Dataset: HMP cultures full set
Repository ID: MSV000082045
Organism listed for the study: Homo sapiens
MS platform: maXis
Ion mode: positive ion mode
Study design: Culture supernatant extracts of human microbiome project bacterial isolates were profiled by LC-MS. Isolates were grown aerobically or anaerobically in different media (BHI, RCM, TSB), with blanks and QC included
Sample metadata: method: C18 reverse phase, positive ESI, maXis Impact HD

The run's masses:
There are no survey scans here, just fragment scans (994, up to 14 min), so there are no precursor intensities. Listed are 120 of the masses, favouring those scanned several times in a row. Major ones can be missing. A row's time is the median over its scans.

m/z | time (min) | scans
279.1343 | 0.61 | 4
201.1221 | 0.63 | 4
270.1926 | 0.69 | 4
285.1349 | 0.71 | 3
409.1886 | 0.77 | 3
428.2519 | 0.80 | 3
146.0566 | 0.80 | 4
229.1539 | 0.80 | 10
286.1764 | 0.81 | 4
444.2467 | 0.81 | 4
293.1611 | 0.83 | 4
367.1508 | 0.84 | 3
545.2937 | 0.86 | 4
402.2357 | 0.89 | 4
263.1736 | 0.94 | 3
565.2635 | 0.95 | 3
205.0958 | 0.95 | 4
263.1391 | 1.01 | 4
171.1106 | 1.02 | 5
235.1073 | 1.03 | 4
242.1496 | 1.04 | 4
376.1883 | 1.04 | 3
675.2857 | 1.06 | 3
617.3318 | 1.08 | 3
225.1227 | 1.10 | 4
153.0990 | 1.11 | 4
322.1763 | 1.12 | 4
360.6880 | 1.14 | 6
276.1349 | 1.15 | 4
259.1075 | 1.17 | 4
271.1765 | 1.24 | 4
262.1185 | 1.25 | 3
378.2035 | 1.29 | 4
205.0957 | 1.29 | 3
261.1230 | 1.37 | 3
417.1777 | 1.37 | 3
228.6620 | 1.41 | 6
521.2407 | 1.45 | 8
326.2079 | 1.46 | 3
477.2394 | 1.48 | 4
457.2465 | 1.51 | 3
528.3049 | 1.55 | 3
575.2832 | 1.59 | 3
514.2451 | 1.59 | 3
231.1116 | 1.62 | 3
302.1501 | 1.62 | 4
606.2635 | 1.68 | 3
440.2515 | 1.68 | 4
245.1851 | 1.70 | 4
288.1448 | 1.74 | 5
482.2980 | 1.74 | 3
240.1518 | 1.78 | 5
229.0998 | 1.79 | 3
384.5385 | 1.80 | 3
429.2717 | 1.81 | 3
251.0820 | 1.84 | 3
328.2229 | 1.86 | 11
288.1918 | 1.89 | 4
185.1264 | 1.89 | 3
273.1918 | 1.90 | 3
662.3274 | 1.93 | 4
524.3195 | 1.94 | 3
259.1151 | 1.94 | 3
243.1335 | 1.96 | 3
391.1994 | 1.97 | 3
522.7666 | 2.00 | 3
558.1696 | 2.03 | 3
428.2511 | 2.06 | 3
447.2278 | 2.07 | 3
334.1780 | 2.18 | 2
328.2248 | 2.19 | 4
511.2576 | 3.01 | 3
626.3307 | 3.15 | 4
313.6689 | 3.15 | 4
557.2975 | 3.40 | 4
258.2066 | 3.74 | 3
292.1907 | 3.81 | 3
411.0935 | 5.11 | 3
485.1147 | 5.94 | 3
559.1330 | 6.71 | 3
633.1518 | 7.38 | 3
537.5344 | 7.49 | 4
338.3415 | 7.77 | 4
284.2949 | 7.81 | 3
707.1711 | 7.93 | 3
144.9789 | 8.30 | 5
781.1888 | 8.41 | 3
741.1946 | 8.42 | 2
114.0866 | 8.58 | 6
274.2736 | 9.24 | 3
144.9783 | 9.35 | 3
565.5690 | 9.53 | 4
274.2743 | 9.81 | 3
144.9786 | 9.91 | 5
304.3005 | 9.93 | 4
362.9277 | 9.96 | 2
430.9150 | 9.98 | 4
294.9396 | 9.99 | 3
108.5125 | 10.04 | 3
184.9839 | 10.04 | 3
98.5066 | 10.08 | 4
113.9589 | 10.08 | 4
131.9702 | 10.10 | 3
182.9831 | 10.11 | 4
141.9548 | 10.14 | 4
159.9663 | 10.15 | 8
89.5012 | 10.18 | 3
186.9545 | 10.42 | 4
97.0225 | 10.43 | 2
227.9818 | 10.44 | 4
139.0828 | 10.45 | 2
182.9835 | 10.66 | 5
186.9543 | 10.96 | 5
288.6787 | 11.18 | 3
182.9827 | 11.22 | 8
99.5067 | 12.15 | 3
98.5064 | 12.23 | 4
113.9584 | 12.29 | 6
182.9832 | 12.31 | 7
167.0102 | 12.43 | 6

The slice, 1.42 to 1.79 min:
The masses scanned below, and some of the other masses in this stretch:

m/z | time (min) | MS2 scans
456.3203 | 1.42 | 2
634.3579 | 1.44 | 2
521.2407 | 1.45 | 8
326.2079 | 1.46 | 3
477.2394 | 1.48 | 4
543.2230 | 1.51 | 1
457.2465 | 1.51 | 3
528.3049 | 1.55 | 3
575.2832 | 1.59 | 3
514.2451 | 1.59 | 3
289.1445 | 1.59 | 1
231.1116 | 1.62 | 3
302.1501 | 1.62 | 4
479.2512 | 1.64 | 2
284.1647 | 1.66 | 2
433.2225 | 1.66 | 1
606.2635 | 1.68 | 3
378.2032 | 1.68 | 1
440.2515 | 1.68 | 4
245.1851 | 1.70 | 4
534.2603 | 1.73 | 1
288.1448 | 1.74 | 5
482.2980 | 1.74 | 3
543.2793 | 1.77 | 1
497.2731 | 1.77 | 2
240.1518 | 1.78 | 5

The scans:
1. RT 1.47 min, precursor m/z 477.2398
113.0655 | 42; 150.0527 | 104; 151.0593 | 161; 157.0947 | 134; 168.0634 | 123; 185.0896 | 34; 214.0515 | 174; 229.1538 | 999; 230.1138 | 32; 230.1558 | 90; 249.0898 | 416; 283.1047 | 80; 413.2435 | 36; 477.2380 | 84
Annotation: Likely formula C20H36N4O7S ([M+H]+, ion C20H37N4O7S+). (p = 0.91). Class: Polypeptides.
Peak formulas, by exact mass:
  151.0593 = C5H11O5+
  229.1538 = C11H21N2O3+
  477.2380 = precursor
Structure candidates for C20H36N4O7S [M+H]+, most likely first:
  CCC(C)C(NC(=O)C1CCCN1C(=O)C(CCS(C)=O)NC(=O)C(N)C(C)O)C(=O)O (in silico), p=8%
  CC(C)CC(NC(=O)C1CCCN1C(=O)C(CCS(C)=O)NC(=O)C(N)C(C)O)C(=O)O (in silico), p=3%
  none of these, p=89%

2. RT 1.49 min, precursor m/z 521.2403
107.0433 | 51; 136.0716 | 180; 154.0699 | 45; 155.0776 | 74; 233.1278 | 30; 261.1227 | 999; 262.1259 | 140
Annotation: Ion formula C28H33N4O6+; adduct and structure open. (p = 1.00). Class: Carboxylic acids and derivatives.
Peak formulas, by exact mass:
  136.0716 = C3H10N3O3+
  154.0699 = C4H12NO5+
  261.1227 = C14H17N2O3+

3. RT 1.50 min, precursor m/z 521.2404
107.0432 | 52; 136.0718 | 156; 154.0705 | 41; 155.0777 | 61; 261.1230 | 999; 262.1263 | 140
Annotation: Ion formula C28H33N4O6+; adduct and structure open. (p = 1.00). Class: Carboxylic acids and derivatives.
Peak formulas, by exact mass:
  136.0718 = C3H10N3O3+
  154.0705 = C4H12NO5+
  261.1230 = C14H17N2O3+

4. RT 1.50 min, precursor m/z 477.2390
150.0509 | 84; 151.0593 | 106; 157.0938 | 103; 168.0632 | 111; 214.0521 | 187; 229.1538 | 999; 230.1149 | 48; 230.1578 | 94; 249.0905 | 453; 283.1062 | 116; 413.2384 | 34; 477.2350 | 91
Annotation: Likely formula C20H36N4O7S ([M+H]+, ion C20H37N4O7S+). (p = 0.91). Class: Polypeptides.
Peak formulas, by exact mass:
  150.0509 = C3H8N3O4+
  151.0593 = C5H11O5+
  214.0521 = C9H12NO3S+
  229.1538 = C11H21N2O3+
  283.1062 = C8H19N4O5S+
  477.2350 = precursor
Structure candidates for C20H36N4O7S [M+H]+, most likely first:
  CCC(C)C(NC(=O)C1CCCN1C(=O)C(CCS(C)=O)NC(=O)C(N)C(C)O)C(=O)O (in silico), p=8%
  CC(C)CC(NC(=O)C1CCCN1C(=O)C(CCS(C)=O)NC(=O)C(N)C(C)O)C(=O)O (in silico), p=3%
  none of these, p=89%

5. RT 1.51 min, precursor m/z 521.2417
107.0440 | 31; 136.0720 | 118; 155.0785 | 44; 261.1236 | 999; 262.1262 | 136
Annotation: Ion formula C28H33N4O6+; adduct and structure open. (p = 1.00). Class: Carboxylic acids and derivatives.
Peak formulas, by exact mass:
  136.0720 = C3H10N3O3+
  261.1236 = C14H17N2O3+

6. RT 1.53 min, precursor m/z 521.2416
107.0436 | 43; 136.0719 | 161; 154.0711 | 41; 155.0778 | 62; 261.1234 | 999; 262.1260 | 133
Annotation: Ion formula C28H33N4O6+; adduct and structure open. (p = 1.00). Class: Carboxylic acids and derivatives.
Peak formulas, by exact mass:
  107.0436 = C2H7N2O3+
  136.0719 = C3H10N3O3+
  154.0711 = C4H12NO5+
  261.1234 = C14H17N2O3+

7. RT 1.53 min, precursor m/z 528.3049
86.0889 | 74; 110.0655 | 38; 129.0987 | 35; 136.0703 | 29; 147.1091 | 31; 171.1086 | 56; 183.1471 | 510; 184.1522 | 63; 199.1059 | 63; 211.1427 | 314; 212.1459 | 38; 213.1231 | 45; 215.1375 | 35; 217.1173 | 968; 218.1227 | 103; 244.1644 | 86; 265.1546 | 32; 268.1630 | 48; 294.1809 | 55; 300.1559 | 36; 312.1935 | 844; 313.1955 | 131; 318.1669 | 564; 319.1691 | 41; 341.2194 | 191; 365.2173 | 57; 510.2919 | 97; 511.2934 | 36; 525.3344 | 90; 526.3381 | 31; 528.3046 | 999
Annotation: Likely formula C24H41N5O8 ([M+H]+, ion C24H42N5O8+). (p = 0.96). Class: Polypeptides.
Peak formulas, by exact mass:
  211.1427 = C11H19N2O2+
  213.1231 = C10H17N2O3+
  217.1173 = C9H17N2O4+
  244.1644 = C11H22N3O3+
  268.1630 = C13H22N3O3+
  294.1809 = C15H24N3O3+
  312.1935 = C17H28O5+•
  510.2919 = C24H40N5O7+ (loss of H2O)
  528.3046 = precursor
Structure candidates for C24H41N5O8 [M+H]+, most likely first:
  CC(C)CC(NC(=O)C1CCCN1)C(=O)NC(C(=O)N1CCCC1C(=O)NC(C(=O)O)C(C)O)C(C)O (in silico), p=13%
  CCC(C)C(NC(=O)C1CCCN1)C(=O)NC(C(=O)N1CCCC1C(=O)NC(C(=O)O)C(C)O)C(C)O (in silico), p=5%
  none of these, p=82%

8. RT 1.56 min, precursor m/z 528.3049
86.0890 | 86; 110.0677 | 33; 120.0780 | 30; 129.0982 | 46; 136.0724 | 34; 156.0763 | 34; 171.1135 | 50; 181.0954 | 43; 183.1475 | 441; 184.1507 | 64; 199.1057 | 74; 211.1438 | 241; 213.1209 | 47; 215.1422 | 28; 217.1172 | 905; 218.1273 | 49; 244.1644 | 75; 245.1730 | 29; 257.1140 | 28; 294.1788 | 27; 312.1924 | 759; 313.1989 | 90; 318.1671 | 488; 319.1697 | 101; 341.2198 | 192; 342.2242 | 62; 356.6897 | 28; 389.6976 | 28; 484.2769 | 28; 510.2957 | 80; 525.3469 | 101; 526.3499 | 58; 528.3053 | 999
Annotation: Likely formula C24H41N5O8 ([M+H]+, ion C24H42N5O8+). (p = 0.95). Class: Polypeptides.
Peak formulas, by exact mass:
  171.1135 = C8H15N2O2+
  211.1438 = C11H19N2O2+
  217.1172 = C9H17N2O4+
  218.1273 = C12H16N3O+
  244.1644 = C11H22N3O3+
  313.1989 = C17H29O5+
  528.3053 = precursor
Structure candidates for C24H41N5O8 [M+H]+, most likely first:
  CC(C)CC(NC(=O)C1CCCN1)C(=O)NC(C(=O)N1CCCC1C(=O)NC(C(=O)O)C(C)O)C(C)O (in silico), p=13%
  CCC(C)C(NC(=O)C1CCCN1)C(=O)NC(C(=O)N1CCCC1C(=O)NC(C(=O)O)C(C)O)C(C)O (in silico), p=5%
  none of these, p=82%

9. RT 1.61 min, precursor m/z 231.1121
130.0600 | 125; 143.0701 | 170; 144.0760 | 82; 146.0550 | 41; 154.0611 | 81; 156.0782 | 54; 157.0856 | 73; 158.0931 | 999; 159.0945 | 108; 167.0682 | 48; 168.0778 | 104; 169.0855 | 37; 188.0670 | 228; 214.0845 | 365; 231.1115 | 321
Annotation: Tetrahydroharman-3-carboxylic acid, C13H14N2O2, [M+H]+, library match (level 2). SMILES CC1NC(C(=O)O)Cc2c1[nH]c1ccccc21. Class: Harmala alkaloids.
Peak formulas, by exact mass:
  214.0845 = C13H12NO2+ (loss of NH3)
  231.1115 = precursor

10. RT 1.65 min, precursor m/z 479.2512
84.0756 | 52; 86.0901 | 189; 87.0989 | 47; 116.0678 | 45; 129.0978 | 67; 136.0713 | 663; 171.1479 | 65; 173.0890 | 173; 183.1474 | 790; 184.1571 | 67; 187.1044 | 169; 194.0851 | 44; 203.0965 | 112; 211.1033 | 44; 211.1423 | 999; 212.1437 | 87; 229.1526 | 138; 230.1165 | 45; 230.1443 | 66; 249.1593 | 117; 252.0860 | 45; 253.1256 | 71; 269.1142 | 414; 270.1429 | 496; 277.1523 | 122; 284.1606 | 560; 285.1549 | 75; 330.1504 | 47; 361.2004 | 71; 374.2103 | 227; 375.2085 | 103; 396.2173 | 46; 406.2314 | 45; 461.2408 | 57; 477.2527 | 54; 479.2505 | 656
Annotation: Likely formula C23H34N4O7 ([M+H]+, ion C23H35N4O7+). (p = 0.96). Class: Polypeptides.
Peak formulas, by exact mass:
  136.0713 = C3H10N3O3+
  171.1479 = C9H19N2O+
  183.1474 = C10H19N2O+
  211.1033 = C5H15N4O5+
  211.1423 = C11H19N2O2+
  229.1526 = C11H21N2O3+
  230.1165 = C14H16NO2+
  249.1593 = C14H21N2O2+
  252.0860 = C12H14NO5+
  269.1142 = C12H17N2O5+
  270.1429 = C12H20N3O4+
  277.1523 = C15H21N2O3+
  284.1606 = C13H22N3O4+
  285.1549 = C12H21N4O4+
  330.1504 = C22H20NO2+
  406.2314 = C21H32N3O5+ (loss of C2H3NO2)
  461.2408 = C23H33N4O6+ (loss of H2O)
  479.2505 = precursor
Structure candidates for C23H34N4O7 [M+H]+, most likely first:
  CCC(C)C(NC(=O)C1CCCN1)C(=O)NC(Cc1ccc(O)cc1)C(=O)NC(CO)C(=O)O (in silico), p=6%
  CC(C)CC(NC(=O)C1CCCN1)C(=O)NC(Cc1ccc(O)cc1)C(=O)NC(CO)C(=O)O (in silico), p=4%
  none of these, p=90%

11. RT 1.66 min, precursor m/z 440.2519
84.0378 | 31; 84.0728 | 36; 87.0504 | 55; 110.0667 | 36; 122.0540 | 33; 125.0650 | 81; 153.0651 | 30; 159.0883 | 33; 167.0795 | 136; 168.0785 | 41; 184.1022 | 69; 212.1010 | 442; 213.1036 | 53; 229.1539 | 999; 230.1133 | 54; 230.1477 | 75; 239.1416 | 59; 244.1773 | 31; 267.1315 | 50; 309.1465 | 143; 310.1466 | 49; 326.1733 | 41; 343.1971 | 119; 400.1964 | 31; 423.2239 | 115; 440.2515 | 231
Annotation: Likely formula C20H33N5O6 ([M+H]+, ion C20H34N5O6+). (p = 0.94).
Peak formulas, by exact mass:
  212.1010 = C9H14N3O3+
  229.1539 = C11H21N2O3+
  230.1133 = C9H16N3O4+
  230.1477 = C10H20N3O3+
  239.1416 = C17H19O+
  309.1465 = C18H19N3O2+•
  343.1971 = C15H27N4O5+ (loss of C5H7NO)
  423.2239 = C20H31N4O6+ (loss of NH3)
  440.2515 = precursor
Structure candidates for C20H33N5O6 [M+H]+, most likely first:
  CC(C)CC(NC(=O)C1CCCN1C(=O)C(CC(N)=O)NC(=O)C1CCCN1)C(=O)O (in silico), p=9%
  CCC(C)C(NC(=O)C1CCCN1C(=O)C(CC(N)=O)NC(=O)C1CCCN1)C(=O)O (in silico), p=6%
  none of these, p=85%

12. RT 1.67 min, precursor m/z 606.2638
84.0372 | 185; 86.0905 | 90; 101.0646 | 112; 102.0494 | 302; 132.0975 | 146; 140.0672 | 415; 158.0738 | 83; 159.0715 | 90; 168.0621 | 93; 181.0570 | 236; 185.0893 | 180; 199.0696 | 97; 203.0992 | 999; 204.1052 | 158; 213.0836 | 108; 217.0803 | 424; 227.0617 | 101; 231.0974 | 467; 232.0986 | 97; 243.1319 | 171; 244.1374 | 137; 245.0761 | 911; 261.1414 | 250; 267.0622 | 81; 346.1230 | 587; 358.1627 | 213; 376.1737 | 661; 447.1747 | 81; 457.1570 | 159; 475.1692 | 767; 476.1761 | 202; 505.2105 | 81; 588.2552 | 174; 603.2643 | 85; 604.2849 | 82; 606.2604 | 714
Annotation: Likely formula C24H39N5O13 ([M+H]+, ion C24H40N5O13+). (p = 0.98).
Peak formulas, by exact mass:
  185.0893 = C6H11N5O2+•
  217.0803 = C8H13N2O5+
  227.0617 = C4H11N4O7+
  231.0974 = C9H15N2O5+
  245.0761 = C9H13N2O6+
  267.0622 = C11H11N2O6+
  346.1230 = C13H20N3O8+
  358.1627 = C17H26O8+•
  376.1737 = C20H26NO6+
  447.1747 = C22H27N2O8+
  505.2105 = C20H33N4O11+
  606.2604 = precursor

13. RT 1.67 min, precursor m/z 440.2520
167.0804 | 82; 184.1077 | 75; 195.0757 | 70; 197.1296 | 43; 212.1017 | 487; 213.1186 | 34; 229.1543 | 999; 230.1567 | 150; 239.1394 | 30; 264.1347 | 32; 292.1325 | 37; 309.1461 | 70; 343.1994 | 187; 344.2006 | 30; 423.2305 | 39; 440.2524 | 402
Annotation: Likely formula C20H33N5O6 ([M+H]+, ion C20H34N5O6+). (p = 0.95).
Peak formulas, by exact mass:
  167.0804 = C8H11N2O2+
  184.1077 = C8H14N3O2+
  195.0757 = C9H11N2O3+
  212.1017 = C9H14N3O3+
  229.1543 = C11H21N2O3+
  440.2524 = precursor

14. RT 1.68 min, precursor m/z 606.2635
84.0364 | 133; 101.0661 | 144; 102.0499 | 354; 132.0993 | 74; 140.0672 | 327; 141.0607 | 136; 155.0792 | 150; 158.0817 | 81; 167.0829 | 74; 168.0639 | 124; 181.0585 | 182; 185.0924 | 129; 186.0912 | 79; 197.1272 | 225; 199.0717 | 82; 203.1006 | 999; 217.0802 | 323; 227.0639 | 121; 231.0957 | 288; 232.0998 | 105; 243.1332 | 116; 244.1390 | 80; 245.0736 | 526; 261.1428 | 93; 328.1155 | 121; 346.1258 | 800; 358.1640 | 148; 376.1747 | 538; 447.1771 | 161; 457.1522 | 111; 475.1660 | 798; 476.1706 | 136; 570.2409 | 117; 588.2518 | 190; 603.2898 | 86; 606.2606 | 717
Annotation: Likely formula C24H39N5O13 ([M+H]+, ion C24H40N5O13+). (p = 0.98).
Peak formulas, by exact mass:
  155.0792 = C5H9N5O+•
  158.0817 = C7H12NO3+
  185.0924 = C8H13N2O3+
  186.0912 = C12H12NO+
  197.1272 = C10H17N2O2+
  199.0717 = C8H11N2O4+
  217.0802 = C8H13N2O5+
  243.1332 = C11H19N2O4+
  244.1390 = C9H18N5O3+
  261.1428 = C11H21N2O5+
  346.1258 = C13H20N3O8+
  376.1747 = C20H26NO6+
  447.1771 = C22H27N2O8+
  570.2409 = C24H36N5O11+ (loss of 2 H2O)
  588.2518 = C24H38N5O12+ (loss of H2O)
  606.2606 = precursor

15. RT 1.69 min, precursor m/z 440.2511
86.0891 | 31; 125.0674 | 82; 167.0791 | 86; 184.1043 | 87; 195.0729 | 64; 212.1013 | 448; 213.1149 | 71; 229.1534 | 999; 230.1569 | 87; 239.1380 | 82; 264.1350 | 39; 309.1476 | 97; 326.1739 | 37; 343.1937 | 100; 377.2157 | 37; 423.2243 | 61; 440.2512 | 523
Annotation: Likely formula C20H33N5O6 ([M+H]+, ion C20H34N5O6+). (p = 0.97).
Peak formulas, by exact mass:
  195.0729 = C4H11N4O5+
  212.1013 = C9H14N3O3+
  229.1534 = C11H21N2O3+
  239.1380 = C12H19N2O3+
  423.2243 = C20H31N4O6+ (loss of NH3)
  440.2512 = precursor
Structure candidates for C20H33N5O6 [M+H]+, most likely first:
  CC(C)CC(NC(=O)C1CCCN1C(=O)C(CC(N)=O)NC(=O)C1CCCN1)C(=O)O (in silico), p=9%
  CCC(C)C(NC(=O)C1CCCN1C(=O)C(CC(N)=O)NC(=O)C1CCCN1)C(=O)O (in silico), p=6%
  none of these, p=85%

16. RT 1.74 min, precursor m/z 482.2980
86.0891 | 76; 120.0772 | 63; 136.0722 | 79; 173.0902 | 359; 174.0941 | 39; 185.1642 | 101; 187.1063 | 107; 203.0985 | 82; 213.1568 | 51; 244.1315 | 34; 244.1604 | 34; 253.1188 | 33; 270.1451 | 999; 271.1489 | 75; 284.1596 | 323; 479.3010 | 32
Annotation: Likely formula C23H39N5O6 ([M+H]+, ion C23H40N5O6+). (p = 0.93). Class: Polypeptides.
Peak formulas, by exact mass:
  120.0772 = C3H10N3O2+
  136.0722 = C3H10N3O3+
  185.1642 = C10H21N2O+
  187.1063 = C8H15N2O3+
  270.1451 = C12H20N3O4+
  284.1596 = C13H22N3O4+

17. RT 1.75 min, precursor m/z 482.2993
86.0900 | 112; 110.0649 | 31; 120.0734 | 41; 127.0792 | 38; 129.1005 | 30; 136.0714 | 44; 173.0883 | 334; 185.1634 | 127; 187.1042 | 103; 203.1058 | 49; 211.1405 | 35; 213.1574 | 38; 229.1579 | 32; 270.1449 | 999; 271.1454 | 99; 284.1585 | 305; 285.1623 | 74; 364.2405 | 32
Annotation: Likely formula C23H39N5O6 ([M+H]+, ion C23H40N5O6+). (p = 0.94). Class: Polypeptides.
Peak formulas, by exact mass:
  136.0714 = C3H10N3O3+
  185.1634 = C10H21N2O+
  203.1058 = C13H15O2+
  270.1449 = C12H20N3O4+
  284.1585 = C13H22N3O4+

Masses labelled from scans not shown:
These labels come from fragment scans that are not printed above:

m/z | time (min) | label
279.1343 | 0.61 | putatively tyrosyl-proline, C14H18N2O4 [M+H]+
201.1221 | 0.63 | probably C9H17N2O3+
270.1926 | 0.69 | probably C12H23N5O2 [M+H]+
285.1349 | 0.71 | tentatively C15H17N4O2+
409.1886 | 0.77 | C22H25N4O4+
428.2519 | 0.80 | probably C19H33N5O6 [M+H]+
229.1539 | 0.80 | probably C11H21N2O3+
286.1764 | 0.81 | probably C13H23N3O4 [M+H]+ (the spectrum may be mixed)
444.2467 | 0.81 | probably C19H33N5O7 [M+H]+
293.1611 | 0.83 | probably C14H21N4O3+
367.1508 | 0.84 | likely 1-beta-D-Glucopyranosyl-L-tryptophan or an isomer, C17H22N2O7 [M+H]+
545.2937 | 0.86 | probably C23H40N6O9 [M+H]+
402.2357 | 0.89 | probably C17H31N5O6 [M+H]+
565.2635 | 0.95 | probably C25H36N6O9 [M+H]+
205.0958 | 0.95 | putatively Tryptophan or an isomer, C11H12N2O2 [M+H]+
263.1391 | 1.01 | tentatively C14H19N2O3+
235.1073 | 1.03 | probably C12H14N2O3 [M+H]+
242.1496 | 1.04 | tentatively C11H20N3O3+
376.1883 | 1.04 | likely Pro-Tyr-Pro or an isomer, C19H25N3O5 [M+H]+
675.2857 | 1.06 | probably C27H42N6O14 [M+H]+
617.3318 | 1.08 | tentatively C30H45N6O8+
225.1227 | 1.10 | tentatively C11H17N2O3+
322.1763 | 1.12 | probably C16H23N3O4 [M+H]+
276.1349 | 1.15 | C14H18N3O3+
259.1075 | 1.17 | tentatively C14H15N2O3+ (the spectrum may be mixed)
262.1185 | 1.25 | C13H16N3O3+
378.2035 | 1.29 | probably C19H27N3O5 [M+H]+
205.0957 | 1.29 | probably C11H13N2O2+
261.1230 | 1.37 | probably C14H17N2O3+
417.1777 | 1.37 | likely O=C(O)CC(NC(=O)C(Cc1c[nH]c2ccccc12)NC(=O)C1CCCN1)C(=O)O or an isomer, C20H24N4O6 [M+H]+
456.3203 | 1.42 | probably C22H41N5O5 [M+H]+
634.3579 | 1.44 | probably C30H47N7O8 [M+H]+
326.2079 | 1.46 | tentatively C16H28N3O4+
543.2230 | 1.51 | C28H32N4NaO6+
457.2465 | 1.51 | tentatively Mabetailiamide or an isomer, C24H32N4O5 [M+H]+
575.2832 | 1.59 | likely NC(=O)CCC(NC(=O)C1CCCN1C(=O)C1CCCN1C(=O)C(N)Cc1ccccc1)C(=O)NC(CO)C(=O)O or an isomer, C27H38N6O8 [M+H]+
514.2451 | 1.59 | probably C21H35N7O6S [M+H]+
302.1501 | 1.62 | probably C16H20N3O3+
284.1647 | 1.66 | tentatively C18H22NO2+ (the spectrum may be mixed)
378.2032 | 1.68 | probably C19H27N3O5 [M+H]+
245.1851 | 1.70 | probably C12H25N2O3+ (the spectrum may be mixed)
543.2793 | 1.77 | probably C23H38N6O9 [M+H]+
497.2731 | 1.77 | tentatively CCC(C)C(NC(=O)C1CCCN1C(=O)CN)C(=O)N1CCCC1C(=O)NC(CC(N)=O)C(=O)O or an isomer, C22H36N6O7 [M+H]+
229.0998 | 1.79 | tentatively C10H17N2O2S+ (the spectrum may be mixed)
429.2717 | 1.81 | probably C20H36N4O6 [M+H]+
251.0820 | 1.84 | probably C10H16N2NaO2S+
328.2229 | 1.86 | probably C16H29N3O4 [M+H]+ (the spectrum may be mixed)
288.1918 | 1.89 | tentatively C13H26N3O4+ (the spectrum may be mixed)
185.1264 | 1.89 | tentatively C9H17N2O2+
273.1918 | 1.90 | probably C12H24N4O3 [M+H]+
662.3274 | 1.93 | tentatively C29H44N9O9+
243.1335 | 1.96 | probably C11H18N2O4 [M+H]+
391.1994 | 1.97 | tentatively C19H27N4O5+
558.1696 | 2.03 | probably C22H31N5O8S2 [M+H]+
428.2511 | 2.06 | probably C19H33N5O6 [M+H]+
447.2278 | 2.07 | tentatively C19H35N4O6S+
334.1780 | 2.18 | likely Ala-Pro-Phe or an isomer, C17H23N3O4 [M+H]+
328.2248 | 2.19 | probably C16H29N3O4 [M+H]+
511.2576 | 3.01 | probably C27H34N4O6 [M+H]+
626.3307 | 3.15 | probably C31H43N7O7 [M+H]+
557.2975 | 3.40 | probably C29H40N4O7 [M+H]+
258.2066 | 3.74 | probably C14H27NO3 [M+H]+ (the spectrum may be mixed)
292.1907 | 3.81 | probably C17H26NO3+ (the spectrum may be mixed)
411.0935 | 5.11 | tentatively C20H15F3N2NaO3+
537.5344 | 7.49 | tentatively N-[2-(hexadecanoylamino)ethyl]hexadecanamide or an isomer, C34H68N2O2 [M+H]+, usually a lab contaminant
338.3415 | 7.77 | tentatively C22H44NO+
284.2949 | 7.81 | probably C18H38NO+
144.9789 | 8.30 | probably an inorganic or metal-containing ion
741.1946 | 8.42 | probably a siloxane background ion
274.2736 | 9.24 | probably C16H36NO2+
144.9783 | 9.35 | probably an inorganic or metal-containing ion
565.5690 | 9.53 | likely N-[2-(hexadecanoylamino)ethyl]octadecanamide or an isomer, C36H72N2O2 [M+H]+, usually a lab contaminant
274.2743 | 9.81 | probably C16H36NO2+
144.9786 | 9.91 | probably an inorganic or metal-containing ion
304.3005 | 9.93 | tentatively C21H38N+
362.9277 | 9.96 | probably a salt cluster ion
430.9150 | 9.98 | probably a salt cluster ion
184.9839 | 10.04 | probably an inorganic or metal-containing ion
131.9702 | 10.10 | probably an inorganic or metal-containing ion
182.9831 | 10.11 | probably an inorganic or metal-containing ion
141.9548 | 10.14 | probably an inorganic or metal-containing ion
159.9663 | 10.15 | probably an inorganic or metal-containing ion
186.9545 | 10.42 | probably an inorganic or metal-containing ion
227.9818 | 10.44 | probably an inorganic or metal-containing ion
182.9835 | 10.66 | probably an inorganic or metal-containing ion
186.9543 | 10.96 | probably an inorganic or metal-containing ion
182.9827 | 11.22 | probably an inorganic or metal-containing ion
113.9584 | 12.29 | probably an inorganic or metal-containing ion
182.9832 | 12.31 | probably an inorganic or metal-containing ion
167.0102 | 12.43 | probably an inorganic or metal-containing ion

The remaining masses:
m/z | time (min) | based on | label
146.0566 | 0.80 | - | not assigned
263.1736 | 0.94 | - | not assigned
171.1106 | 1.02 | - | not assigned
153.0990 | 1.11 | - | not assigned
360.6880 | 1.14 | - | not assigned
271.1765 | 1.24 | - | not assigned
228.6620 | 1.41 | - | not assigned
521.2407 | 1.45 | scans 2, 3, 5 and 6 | C28H33N4O6+
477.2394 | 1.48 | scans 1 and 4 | probably C20H36N4O7S [M+H]+
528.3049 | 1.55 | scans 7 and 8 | probably C24H41N5O8 [M+H]+
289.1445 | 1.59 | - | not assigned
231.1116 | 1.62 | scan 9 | putatively Tetrahydroharman-3-carboxylic acid, C13H14N2O2 [M+H]+
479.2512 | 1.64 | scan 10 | probably C23H34N4O7 [M+H]+
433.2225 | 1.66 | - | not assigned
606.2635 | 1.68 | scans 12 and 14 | probably C24H39N5O13 [M+H]+
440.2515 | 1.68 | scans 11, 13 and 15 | probably C20H33N5O6 [M+H]+
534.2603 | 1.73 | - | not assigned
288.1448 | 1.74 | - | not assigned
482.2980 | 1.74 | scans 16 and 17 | probably C23H39N5O6 [M+H]+
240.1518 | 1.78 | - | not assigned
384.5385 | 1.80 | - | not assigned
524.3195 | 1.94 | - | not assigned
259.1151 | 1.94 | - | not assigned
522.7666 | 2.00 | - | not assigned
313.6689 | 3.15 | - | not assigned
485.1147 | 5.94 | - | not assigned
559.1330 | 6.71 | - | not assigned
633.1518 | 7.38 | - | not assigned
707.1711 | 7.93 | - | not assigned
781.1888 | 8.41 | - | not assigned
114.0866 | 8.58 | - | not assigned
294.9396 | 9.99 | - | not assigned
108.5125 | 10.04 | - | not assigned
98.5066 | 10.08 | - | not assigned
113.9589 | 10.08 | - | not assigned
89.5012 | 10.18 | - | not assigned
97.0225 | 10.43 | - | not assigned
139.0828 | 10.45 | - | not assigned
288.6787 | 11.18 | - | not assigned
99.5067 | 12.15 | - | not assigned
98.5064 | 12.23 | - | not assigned